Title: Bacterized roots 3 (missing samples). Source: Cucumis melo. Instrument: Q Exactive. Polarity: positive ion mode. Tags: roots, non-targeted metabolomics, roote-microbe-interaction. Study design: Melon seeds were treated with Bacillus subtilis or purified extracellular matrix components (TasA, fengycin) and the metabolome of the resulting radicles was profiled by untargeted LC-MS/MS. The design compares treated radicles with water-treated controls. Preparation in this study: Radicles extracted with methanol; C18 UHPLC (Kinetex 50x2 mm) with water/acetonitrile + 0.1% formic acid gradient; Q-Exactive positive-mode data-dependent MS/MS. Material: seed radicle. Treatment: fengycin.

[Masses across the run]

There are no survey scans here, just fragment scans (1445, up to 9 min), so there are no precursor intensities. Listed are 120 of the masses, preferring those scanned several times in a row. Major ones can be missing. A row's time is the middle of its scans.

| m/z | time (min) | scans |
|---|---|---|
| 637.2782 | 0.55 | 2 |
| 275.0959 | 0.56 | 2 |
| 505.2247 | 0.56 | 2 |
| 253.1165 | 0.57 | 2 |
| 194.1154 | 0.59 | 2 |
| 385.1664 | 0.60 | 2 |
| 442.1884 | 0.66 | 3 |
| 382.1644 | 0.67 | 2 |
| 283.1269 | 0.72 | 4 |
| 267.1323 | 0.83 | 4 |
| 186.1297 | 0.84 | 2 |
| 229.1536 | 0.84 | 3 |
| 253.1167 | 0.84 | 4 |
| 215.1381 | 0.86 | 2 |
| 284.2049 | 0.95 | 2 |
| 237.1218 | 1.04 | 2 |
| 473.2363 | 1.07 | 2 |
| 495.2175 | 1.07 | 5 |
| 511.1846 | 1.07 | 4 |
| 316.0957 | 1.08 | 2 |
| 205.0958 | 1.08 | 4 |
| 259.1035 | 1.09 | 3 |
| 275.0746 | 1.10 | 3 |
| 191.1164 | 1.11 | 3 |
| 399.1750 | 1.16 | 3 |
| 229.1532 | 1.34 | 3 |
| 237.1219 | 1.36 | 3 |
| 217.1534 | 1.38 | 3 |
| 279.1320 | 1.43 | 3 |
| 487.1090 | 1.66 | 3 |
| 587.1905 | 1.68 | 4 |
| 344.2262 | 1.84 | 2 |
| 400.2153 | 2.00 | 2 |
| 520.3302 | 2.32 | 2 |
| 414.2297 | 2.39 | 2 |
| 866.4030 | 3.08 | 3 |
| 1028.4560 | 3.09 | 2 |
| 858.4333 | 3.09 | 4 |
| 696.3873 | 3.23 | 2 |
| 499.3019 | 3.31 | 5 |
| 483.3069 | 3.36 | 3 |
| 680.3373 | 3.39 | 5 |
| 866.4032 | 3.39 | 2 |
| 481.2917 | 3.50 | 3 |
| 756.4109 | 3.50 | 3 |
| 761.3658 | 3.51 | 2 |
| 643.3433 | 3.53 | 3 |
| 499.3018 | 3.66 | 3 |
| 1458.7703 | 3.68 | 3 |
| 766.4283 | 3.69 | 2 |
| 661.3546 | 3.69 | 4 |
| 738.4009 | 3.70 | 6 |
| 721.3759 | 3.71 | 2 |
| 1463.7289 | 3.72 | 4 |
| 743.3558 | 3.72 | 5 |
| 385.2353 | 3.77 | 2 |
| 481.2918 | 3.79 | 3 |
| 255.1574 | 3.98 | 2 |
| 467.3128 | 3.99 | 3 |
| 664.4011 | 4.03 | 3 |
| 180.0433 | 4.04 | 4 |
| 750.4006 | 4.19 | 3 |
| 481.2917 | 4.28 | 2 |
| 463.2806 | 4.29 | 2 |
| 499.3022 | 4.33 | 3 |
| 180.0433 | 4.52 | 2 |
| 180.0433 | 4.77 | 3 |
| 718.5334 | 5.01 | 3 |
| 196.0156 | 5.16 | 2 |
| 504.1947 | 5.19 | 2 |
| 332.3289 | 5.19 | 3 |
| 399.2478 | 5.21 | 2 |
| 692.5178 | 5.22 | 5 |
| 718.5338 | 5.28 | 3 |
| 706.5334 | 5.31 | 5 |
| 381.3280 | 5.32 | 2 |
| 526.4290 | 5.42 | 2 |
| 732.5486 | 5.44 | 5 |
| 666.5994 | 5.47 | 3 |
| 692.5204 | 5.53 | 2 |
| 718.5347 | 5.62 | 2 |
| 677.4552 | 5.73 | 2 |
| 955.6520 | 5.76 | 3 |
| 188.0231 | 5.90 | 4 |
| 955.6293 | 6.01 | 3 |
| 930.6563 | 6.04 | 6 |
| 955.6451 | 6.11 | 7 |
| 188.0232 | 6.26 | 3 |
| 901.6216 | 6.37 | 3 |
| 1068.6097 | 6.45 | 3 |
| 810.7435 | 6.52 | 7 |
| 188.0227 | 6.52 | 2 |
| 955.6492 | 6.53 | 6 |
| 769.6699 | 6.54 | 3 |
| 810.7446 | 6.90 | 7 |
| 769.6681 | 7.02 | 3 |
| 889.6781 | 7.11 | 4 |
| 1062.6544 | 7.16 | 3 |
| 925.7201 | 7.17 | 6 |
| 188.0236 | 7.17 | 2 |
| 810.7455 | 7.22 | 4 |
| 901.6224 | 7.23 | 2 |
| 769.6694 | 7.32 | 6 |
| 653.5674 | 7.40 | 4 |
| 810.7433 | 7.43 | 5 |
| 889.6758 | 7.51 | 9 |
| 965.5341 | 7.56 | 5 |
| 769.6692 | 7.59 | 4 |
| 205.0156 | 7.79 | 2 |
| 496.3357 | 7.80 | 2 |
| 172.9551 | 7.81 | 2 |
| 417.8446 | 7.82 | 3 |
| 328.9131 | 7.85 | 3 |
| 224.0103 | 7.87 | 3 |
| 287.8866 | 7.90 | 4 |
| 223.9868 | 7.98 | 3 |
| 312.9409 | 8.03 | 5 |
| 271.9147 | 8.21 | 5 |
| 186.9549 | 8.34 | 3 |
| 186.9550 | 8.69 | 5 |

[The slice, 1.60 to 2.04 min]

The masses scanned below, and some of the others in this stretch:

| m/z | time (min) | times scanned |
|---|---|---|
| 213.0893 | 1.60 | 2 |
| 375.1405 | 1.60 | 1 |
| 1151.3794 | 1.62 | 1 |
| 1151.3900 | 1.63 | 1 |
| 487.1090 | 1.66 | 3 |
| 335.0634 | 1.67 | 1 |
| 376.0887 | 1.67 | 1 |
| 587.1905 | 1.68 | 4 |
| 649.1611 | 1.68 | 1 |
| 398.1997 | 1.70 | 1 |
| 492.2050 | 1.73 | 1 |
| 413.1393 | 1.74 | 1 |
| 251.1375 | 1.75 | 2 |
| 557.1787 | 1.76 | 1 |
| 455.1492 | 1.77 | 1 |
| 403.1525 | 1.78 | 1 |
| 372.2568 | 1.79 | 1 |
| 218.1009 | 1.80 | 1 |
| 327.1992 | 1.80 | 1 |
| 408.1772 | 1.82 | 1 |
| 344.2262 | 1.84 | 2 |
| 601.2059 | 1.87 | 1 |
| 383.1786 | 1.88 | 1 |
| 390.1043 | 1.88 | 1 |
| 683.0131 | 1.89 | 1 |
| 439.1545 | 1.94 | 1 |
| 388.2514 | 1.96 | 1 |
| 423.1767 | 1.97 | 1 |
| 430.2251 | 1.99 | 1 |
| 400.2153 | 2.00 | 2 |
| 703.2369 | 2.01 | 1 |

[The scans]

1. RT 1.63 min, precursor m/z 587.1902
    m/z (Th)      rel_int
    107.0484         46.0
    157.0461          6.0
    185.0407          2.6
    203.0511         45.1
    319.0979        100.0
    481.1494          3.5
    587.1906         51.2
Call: Likely formula C24H36O15 ([M+Na]+, ion C24H36NaO15+). Estimated probability 0.97. Class: Fatty Acyls.
Possible structures for C24H36O15 [M+Na]+ (probability): 0.45 CC(C)(OC1OC(CO)C(O)C(O)C1O)C(O)C(=O)OCc1ccc(OC2OC(CO)C(O)C(O)C2O)cc1; 0.03 CC(C)(O)C(OC1OC(CO)C(O)C(O)C1O)C(=O)OCc1ccc(OC2OC(CO)C(O)C(O)C2O)cc1 (in silico); 0.52 other
Assigned peaks: 107.0484: C7H7O+; 157.0461: C5H10NaO4+; 203.0511: C6H12NaO6+; 319.0979: C11H20NaO9+; 587.1906: C24H36NaO15+ (precursor)

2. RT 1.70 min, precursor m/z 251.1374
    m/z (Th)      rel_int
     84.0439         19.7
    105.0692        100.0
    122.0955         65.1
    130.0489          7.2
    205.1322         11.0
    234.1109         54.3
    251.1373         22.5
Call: Likely formula C13H18N2O3 ([M+H]+, ion C13H19N2O3+). Estimated probability 0.99. Class: Carboxylic acids and derivatives.
Possible structures for C13H18N2O3 [M+H]+ (probability): 0.23 2-amino-5-oxo-5-(2-phenylethylamino)pentanoic acid, NC(CCC(=O)NCCc1ccccc1)C(=O)O (in silico); 0.77 other
Assigned peaks: 84.0439: C4H6NO+; 105.0692: C8H9+; 122.0955: C8H12N+; 130.0489: C5H8NO3+; 205.1322: C12H17N2O+ loss of CH2O2; 234.1109: C13H16NO3+ loss of NH3; 251.1373: C13H19N2O3+ (precursor)

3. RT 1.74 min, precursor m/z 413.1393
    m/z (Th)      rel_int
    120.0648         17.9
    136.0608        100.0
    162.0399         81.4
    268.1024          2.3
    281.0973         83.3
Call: [M+H]+ of N6-Threonylcarbamoyladenosine (C15H20N6O8); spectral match. CC(O)C(NC(=O)Nc1ncnc2c1ncn2C1OC(CO)C(O)C1O)C(=O)O.
Assigned peaks: 120.0648: C4H10NO3+ from *NC(C(=O)O)C(C)O; 136.0608: C5H6N5+ protonated adenine; 162.0399: C6H4N5O+; 281.0973: C10H13N6O4+ from *n1cnc2c(NC(=O)NC(C(=O)O)C(C)O)ncnc21

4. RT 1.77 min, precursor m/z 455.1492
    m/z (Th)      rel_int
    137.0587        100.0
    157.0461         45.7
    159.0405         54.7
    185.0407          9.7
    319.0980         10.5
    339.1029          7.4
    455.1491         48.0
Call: Likely formula C19H28O11 ([M+Na]+, ion C19H28NaO11+). Estimated probability 0.99.
Assigned peaks: 137.0587: C8H9O2+; 157.0461: C5H10NaO4+; 159.0405: C8H8NaO2+; 185.0407: C6H10NaO5+; 319.0980: C11H20NaO9+; 339.1029: C14H20NaO8+; 455.1491: C19H28NaO11+ (precursor)

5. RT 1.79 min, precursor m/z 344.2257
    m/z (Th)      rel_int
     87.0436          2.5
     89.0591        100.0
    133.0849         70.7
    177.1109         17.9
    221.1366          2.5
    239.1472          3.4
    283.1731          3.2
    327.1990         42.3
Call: Best structure, with high confidence: heptaethylene glycol, OCCOCCOCCOCCOCCOCCOCCO (C14H30O8, [M+NH4]+). Estimated probability 0.96.
Possible structures for C14H30O8 [M+NH4]+ (probability): 0.96 heptaethylene glycol, OCCOCCOCCOCCOCCOCCOCCO; 0.04 other
Assigned peaks: 89.0591: C4H9O2+ from *CCOCCO; 133.0849: C6H13O3+ from *CCOCCOCCO; 177.1109: C8H17O4+ from *CCOCCOCCOCCO; 327.1990: C14H31O8+ loss of NH3

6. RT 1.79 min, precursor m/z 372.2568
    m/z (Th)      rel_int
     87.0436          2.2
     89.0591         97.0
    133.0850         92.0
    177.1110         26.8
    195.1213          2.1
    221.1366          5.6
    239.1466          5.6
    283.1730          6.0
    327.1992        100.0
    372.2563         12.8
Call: Likely formula C16H34O8 ([M+NH4]+, ion C16H38NO8+). Estimated probability 0.96. Class: Organooxygen compounds.
Possible structures for C16H34O8 [M+NH4]+ (probability): 0.20 CCOCCOCCOCCOCCOCCOCCOCCO; 0.80 other
Assigned peaks: 89.0591: C4H9O2+; 133.0850: C6H13O3+; 177.1110: C8H17O4+; 239.1466: C10H23O6+; 283.1730: C12H27O7+ loss of C4H11NO; 327.1992: C14H31O8+ loss of C2H7N; 372.2563: C16H38NO8+ (precursor)

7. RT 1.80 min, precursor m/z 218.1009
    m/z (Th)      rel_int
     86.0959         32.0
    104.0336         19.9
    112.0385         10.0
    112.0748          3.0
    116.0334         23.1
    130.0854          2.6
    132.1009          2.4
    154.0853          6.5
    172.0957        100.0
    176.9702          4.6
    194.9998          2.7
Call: Likely formula C9H15NO5 ([M+H]+, ion C9H16NO5+). Estimated probability 1.00. Class: Carboxylic acids and derivatives.
Possible structures for C9H15NO5 [M+H]+ (probability): 0.20 2-[(2-carboxyacetyl)amino]-4-methylpentanoic acid, CC(C)CC(NC(=O)CC(=O)O)C(=O)O (in silico); 0.80 other
Assigned peaks: 86.0959: C5H12N+; 104.0336: C3H6NO3+; 112.0385: C5H6NO2+; 116.0334: C4H6NO3+; 154.0853: C8H12NO2+ loss of CH2O2 + H2O; 172.0957: C8H14NO3+ loss of CH2O2

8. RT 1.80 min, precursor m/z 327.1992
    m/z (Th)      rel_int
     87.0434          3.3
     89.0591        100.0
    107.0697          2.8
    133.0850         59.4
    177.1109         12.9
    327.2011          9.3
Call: Appears at about the same time as scan 5, and the two masses fit one molecule, C14H30O8, as [M+NH4]+ there and [M+H]+ here. The ion is then C14H31O8+.
Assigned peaks: 89.0591: C4H9O2+; 133.0850: C6H13O3+; 177.1109: C8H17O4+; 327.2011: C14H31O8+ (precursor)

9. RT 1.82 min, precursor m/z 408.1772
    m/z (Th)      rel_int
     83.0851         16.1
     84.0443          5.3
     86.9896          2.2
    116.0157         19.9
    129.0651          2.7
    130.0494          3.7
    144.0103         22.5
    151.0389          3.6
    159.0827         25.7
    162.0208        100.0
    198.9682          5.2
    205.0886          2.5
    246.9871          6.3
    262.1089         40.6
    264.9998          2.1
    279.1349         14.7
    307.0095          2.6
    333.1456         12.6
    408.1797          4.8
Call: Likely formula C16H29N3O7S ([M+H]+, ion C16H30N3O7S+). Estimated probability 0.99. Class: Carboxylic acids and derivatives.
Assigned peaks: 83.0851: C6H11+; 84.0443: C4H6NO+; 116.0157: C4H6NOS+; 144.0103: C5H6NO2S+; 159.0827: C8H15OS+; 162.0208: C5H8NO3S+; 262.1089: C11H20NO4S+; 279.1349: C11H23N2O4S+; 333.1456: C14H25N2O5S+ loss of C2H5NO2; 408.1797: C16H30N3O7S+ (precursor)

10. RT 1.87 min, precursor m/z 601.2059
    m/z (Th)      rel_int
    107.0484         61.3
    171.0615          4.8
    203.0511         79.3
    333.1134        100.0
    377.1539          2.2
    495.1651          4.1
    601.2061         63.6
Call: Likely formula C25H38O15 ([M+Na]+, ion C25H38NaO15+). Estimated probability 0.99. Class: Organooxygen compounds.
Possible structures for C25H38O15 [M+Na]+ (probability): 0.11 CCC(C)(OC1OC(CO)C(O)C(O)C1O)C(O)C(=O)OCc1ccc(OC2OC(CO)C(O)C(O)C2O)cc1 (in silico); 0.03 CCC(C)(O)C(OC1OC(CO)C(O)C(O)C1O)C(=O)OCc1ccc(OC2OC(CO)C(O)C(O)C2O)cc1 (in silico); 0.86 other
Assigned peaks: 107.0484: C7H7O+; 171.0615: C6H12NaO4+; 203.0511: C6H12NaO6+; 333.1134: C12H22NaO9+; 495.1651: C18H32NaO14+; 601.2061: C25H38NaO15+ (precursor)

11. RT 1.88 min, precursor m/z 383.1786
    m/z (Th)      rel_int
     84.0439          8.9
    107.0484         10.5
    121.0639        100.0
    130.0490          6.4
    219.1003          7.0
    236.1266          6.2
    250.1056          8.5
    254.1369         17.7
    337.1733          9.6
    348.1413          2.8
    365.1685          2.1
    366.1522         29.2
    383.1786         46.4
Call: Likely formula C18H26N2O7 ([M+H]+, ion C18H27N2O7+). Estimated probability 0.87. Class: Carboxylic acids and derivatives.
Assigned peaks: 84.0439: C4H6NO+; 107.0484: C7H7O+; 121.0639: C8H9O+; 130.0490: C5H8NO3+; 219.1003: C13H15O3+; 236.1266: C13H18NO3+; 250.1056: C13H16NO4+; 254.1369: C13H20NO4+; 337.1733: C17H25N2O5+ loss of CH2O2; 366.1522: C18H24NO7+ loss of NH3; 383.1786: C18H27N2O7+ (precursor)

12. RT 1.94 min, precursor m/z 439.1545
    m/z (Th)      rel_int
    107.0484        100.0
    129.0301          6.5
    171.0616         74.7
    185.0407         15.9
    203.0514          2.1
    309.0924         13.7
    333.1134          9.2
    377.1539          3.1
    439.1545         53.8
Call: Ion formula C19H28NaO10+; adduct and structure open. Estimated probability 1.00. Class: Organooxygen compounds.
Assigned peaks: 107.0484: C7H7O+; 129.0301: C7H6NaO+; 171.0616: C6H12NaO4+; 185.0407: C6H10NaO5+; 309.0924: C13H18NaO7+; 333.1134: C12H22NaO9+; 439.1545: C19H28NaO10+ (precursor)

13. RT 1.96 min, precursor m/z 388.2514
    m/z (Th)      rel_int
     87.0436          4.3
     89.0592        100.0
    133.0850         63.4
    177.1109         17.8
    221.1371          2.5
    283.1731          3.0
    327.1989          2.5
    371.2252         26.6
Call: Best structure, with high confidence: Octaethylene glycol, OCCOCCOCCOCCOCCOCCOCCOCCO (C16H34O9, [M+NH4]+). Estimated probability 0.91. Class: Organooxygen compounds.
Possible structures for C16H34O9 [M+NH4]+ (probability): 0.91 Octaethylene glycol, OCCOCCOCCOCCOCCOCCOCCOCCO; 0.09 other
Assigned peaks: 87.0436: C4H7O2+; 89.0592: C4H9O2+ from *CCOCCO; 133.0850: C6H13O3+ from *CCOCCOCCO; 177.1109: C8H17O4+ from *CCOCCOCCOCCO; 371.2252: C16H35O9+ loss of NH3

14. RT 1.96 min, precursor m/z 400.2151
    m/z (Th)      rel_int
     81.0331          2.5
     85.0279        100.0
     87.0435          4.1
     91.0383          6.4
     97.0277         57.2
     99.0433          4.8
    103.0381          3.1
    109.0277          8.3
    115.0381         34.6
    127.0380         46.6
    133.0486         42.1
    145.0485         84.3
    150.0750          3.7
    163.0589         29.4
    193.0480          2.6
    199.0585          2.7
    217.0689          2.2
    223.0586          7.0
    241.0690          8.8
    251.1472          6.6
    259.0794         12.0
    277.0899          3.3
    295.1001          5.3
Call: Likely formula C16H30O10 ([M+NH4]+, ion C16H34NO10+). Estimated probability 1.00. Class: Fatty Acyls.
Possible structures for C16H30O10 [M+NH4]+ (probability): 0.13 CC(C)CCOC1OC(COC2OCC(O)C(O)C2O)C(O)C(O)C1O; 0.07 CCCCCOC1OC(COC2OCC(O)C(O)C2O)C(O)C(O)C1O (in silico); 0.80 other
Assigned peaks: 85.0279: C4H5O2+; 87.0435: C4H7O2+; 91.0383: C3H7O3+; 97.0277: C5H5O2+; 99.0433: C5H7O2+; 109.0277: C6H5O2+; 115.0381: C5H7O3+; 127.0380: C6H7O3+; 133.0486: C5H9O4+; 145.0485: C6H9O4+; 163.0589: C6H11O5+; 251.1472: C11H23O6+

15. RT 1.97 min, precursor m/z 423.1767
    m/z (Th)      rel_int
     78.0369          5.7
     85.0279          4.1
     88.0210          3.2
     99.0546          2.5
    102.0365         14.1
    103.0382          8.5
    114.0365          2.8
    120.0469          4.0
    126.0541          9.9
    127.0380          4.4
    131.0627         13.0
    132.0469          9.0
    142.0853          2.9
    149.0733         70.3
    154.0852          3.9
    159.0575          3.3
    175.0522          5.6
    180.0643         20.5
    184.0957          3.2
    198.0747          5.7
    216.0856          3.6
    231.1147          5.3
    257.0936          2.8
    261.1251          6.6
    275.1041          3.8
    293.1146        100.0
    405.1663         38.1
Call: Likely formula C17H30N2O8S ([M+H]+, ion C17H31N2O8S+). Estimated probability 0.99.
Possible structures for C17H30N2O8S [M+H]+ (probability): 0.11 CC(C)(CO)C(O)C(=O)NCCC(=O)NCCSC(=O)CC(O)CCC(=O)O; 0.05 CC(O)(CC(=O)O)CC(=O)SCCNC(=O)CCNC(=O)C(O)C(C)(C)CO (in silico); 0.84 other
Assigned peaks: 78.0369: C2H8NS+; 85.0279: C4H5O2+; 102.0365: C4H8NS+; 103.0382: C4H7O3+; 126.0541: C6H8NO2+; 127.0380: C6H7O3+; 131.0627: C5H11N2S+; 132.0469: C5H10NOS+; 149.0733: C5H13N2OS+; 180.0643: C9H10NO3+; 198.0747: C9H12NO4+; 231.1147: C10H19N2O2S+; 261.1251: C11H21N2O3S+; 293.1146: C11H21N2O5S+; 405.1663: C17H29N2O7S+ loss of H2O

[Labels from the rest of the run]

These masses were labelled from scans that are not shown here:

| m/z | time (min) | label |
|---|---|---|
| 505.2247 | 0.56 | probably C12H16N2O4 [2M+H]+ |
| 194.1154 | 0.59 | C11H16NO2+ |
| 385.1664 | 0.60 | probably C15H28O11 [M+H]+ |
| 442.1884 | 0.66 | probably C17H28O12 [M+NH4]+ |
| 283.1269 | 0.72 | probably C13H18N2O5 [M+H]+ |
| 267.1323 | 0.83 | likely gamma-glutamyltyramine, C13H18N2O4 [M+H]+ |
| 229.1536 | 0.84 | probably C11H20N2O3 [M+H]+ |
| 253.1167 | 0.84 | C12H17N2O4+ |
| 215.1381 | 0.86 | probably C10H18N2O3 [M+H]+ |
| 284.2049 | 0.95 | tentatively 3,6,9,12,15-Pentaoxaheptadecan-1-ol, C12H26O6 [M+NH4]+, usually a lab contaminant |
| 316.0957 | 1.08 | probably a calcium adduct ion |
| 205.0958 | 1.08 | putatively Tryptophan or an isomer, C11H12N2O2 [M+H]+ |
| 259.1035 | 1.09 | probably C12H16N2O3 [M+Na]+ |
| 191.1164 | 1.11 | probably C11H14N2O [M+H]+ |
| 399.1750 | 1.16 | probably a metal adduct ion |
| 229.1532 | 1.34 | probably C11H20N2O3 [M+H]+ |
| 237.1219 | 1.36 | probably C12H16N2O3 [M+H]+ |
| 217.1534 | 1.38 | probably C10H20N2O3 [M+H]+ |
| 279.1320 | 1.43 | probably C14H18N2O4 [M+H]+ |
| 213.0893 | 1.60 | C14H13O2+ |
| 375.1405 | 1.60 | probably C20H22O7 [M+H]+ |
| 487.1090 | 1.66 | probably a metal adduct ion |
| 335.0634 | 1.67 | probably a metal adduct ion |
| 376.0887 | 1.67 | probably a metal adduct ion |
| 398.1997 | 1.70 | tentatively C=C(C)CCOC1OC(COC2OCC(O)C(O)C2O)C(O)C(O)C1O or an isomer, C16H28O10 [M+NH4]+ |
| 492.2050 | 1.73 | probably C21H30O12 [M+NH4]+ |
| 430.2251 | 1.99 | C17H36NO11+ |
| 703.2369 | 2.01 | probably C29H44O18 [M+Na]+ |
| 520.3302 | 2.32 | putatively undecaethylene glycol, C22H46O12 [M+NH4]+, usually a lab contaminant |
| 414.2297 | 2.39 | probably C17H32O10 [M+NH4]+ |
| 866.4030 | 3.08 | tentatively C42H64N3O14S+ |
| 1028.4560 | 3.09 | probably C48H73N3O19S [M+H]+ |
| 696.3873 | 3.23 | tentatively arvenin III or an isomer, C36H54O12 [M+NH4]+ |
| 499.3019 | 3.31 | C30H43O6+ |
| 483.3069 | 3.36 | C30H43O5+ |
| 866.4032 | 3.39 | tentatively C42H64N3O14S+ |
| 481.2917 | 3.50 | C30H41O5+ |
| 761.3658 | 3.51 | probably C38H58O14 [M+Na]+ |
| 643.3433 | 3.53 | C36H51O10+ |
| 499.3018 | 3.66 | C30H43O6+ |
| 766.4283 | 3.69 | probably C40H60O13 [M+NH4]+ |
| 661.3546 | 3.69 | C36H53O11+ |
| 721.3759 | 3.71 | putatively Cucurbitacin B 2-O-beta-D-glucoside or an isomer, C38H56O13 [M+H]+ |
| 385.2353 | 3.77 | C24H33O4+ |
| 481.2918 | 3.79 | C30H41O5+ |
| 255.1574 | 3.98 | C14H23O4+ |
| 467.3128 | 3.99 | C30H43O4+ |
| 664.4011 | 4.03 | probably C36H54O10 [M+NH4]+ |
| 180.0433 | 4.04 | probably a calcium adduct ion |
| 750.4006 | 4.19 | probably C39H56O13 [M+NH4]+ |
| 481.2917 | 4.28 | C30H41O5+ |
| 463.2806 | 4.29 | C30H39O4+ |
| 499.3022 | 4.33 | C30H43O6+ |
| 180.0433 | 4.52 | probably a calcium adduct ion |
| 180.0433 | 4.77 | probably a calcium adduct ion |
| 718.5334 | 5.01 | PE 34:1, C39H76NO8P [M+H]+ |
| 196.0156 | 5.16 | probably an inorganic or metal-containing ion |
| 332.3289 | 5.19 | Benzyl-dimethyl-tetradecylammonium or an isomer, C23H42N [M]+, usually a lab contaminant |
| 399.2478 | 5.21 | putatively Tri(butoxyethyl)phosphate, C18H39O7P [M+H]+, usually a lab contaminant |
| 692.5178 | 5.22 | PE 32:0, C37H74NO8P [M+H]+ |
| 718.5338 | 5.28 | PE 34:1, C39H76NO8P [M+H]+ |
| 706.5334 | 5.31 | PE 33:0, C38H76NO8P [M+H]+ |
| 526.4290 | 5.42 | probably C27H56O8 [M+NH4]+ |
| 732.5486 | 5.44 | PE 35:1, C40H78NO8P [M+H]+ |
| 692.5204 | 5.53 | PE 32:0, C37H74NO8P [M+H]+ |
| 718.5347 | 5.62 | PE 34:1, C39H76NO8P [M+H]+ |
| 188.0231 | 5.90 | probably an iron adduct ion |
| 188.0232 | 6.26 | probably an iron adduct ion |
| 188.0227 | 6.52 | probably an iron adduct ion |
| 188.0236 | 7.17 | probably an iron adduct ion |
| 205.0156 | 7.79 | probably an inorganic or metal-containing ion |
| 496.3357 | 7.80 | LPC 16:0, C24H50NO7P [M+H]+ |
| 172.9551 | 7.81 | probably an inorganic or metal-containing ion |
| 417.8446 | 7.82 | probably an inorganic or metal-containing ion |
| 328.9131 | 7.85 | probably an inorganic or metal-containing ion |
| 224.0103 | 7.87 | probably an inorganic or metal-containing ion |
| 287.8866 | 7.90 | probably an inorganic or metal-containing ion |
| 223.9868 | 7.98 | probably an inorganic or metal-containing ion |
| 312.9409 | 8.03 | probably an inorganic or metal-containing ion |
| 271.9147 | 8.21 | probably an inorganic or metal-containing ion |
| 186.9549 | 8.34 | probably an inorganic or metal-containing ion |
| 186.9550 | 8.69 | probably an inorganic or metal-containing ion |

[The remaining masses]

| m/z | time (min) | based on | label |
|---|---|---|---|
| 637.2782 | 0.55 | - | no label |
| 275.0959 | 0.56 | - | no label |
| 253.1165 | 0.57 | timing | probably [M+H]+ of the molecule that gives 505.2247 (C12H16N2O4) |
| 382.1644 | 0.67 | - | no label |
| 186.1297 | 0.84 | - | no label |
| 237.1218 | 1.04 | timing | probably [M+H]+ of the molecule that gives 259.1035 (C12H16N2O3) |
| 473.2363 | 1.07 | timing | probably [2M+H]+ of the molecule that gives 259.1035 (C12H16N2O3) |
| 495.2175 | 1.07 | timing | probably [2M+Na]+ of the molecule that gives 259.1035 (C12H16N2O3) |
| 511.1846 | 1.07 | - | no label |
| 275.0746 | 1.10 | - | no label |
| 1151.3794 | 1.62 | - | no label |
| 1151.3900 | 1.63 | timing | probably [2M+Na]+ of the molecule that gives 587.1905 (C24H36O15) |
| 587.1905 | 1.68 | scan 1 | probably C24H36O15 [M+Na]+ |
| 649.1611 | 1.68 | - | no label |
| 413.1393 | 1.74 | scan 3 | putatively N6-Threonylcarbamoyladenosine, C15H20N6O8 [M+H]+ |
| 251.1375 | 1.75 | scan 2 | probably C13H18N2O3 [M+H]+ |
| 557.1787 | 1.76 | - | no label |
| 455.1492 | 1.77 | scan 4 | probably C19H28O11 [M+Na]+ |
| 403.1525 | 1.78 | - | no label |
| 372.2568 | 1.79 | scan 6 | probably C16H34O8 [M+NH4]+, in a PEG-type series, so probably a contaminant |
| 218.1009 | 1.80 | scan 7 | probably C9H15NO5 [M+H]+ |
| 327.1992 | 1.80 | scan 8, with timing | probably [M+H]+ of the molecule that gives 344.2262 (heptaethylene glycol), usually a lab contaminant |
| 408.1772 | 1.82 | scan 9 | probably C16H29N3O7S [M+H]+ |
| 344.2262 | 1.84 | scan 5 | heptaethylene glycol, C14H30O8 [M+NH4]+, usually a lab contaminant |
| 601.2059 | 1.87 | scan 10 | probably C25H38O15 [M+Na]+ |
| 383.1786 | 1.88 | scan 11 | probably C18H26N2O7 [M+H]+ |
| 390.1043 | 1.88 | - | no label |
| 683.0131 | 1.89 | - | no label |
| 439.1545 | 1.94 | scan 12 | C19H28NaO10+ |
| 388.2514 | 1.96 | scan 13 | Octaethylene glycol, C16H34O9 [M+NH4]+, usually a lab contaminant |
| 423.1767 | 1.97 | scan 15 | probably C17H30N2O8S [M+H]+ |
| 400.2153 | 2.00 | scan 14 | probably C16H30O10 [M+NH4]+ |
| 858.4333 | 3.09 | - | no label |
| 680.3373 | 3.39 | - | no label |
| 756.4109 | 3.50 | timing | probably [M+NH4]+ of the molecule that gives 761.3658 (C38H58O14) |
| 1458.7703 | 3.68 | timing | probably [2M+NH4]+ of the molecule that gives 721.3759 (putatively Cucurbitacin B 2-O-beta-D-glucoside or an isomer) |
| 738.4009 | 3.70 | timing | probably [M+NH4]+ of the molecule that gives 721.3759 (putatively Cucurbitacin B 2-O-beta-D-glucoside or an isomer) |
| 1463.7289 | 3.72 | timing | probably [2M+Na]+ of the molecule that gives 721.3759 (putatively Cucurbitacin B 2-O-beta-D-glucoside or an isomer) |
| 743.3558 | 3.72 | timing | probably [M+Na]+ of the molecule that gives 721.3759 (putatively Cucurbitacin B 2-O-beta-D-glucoside or an isomer) |
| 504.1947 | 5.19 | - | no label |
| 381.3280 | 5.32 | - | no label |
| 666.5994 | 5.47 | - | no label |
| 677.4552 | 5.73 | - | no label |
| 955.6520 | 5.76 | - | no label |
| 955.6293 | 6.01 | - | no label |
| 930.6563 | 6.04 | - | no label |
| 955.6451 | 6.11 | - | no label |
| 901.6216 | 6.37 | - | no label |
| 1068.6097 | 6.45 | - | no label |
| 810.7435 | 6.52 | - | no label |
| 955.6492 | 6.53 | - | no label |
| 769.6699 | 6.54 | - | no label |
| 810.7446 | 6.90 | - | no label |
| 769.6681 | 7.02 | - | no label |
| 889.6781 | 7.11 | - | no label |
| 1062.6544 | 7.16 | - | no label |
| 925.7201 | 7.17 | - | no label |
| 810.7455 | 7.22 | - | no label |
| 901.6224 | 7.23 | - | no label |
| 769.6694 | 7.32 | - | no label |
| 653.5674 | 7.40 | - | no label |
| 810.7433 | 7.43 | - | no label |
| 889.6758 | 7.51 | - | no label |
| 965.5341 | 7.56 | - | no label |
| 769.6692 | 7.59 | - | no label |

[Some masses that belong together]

- At 0.56 min, 2 masses probably come from one molecule, C12H16N2O4: 505.2247 [2M+H]+ and 253.1165 [M+H]+.
- At 1.09 min, 4 masses probably come from one molecule, C12H16N2O3: 259.1035 [M+Na]+, 237.1218 [M+H]+, 473.2363 [2M+H]+ and 495.2175 [2M+Na]+.
- At 1.68 min, 2 masses probably come from one molecule, C24H36O15: 587.1905 [M+Na]+ and 1151.3900 [2M+Na]+.
- At 1.84 min, 2 masses probably come from one molecule, heptaethylene glycol (C14H30O8), usually a lab contaminant: 344.2262 [M+NH4]+ and 327.1992 [M+H]+.
- At 3.51 min, 2 masses probably come from one molecule, C38H58O14: 761.3658 [M+Na]+ and 756.4109 [M+NH4]+.
- At 3.71 min, 5 masses probably come from one molecule, putatively Cucurbitacin B 2-O-beta-D-glucoside or an isomer (C38H56O13): 721.3759 [M+H]+, 743.3558 [M+Na]+, 738.4009 [M+NH4]+, 1463.7289 [2M+Na]+ and 1458.7703 [2M+NH4]+.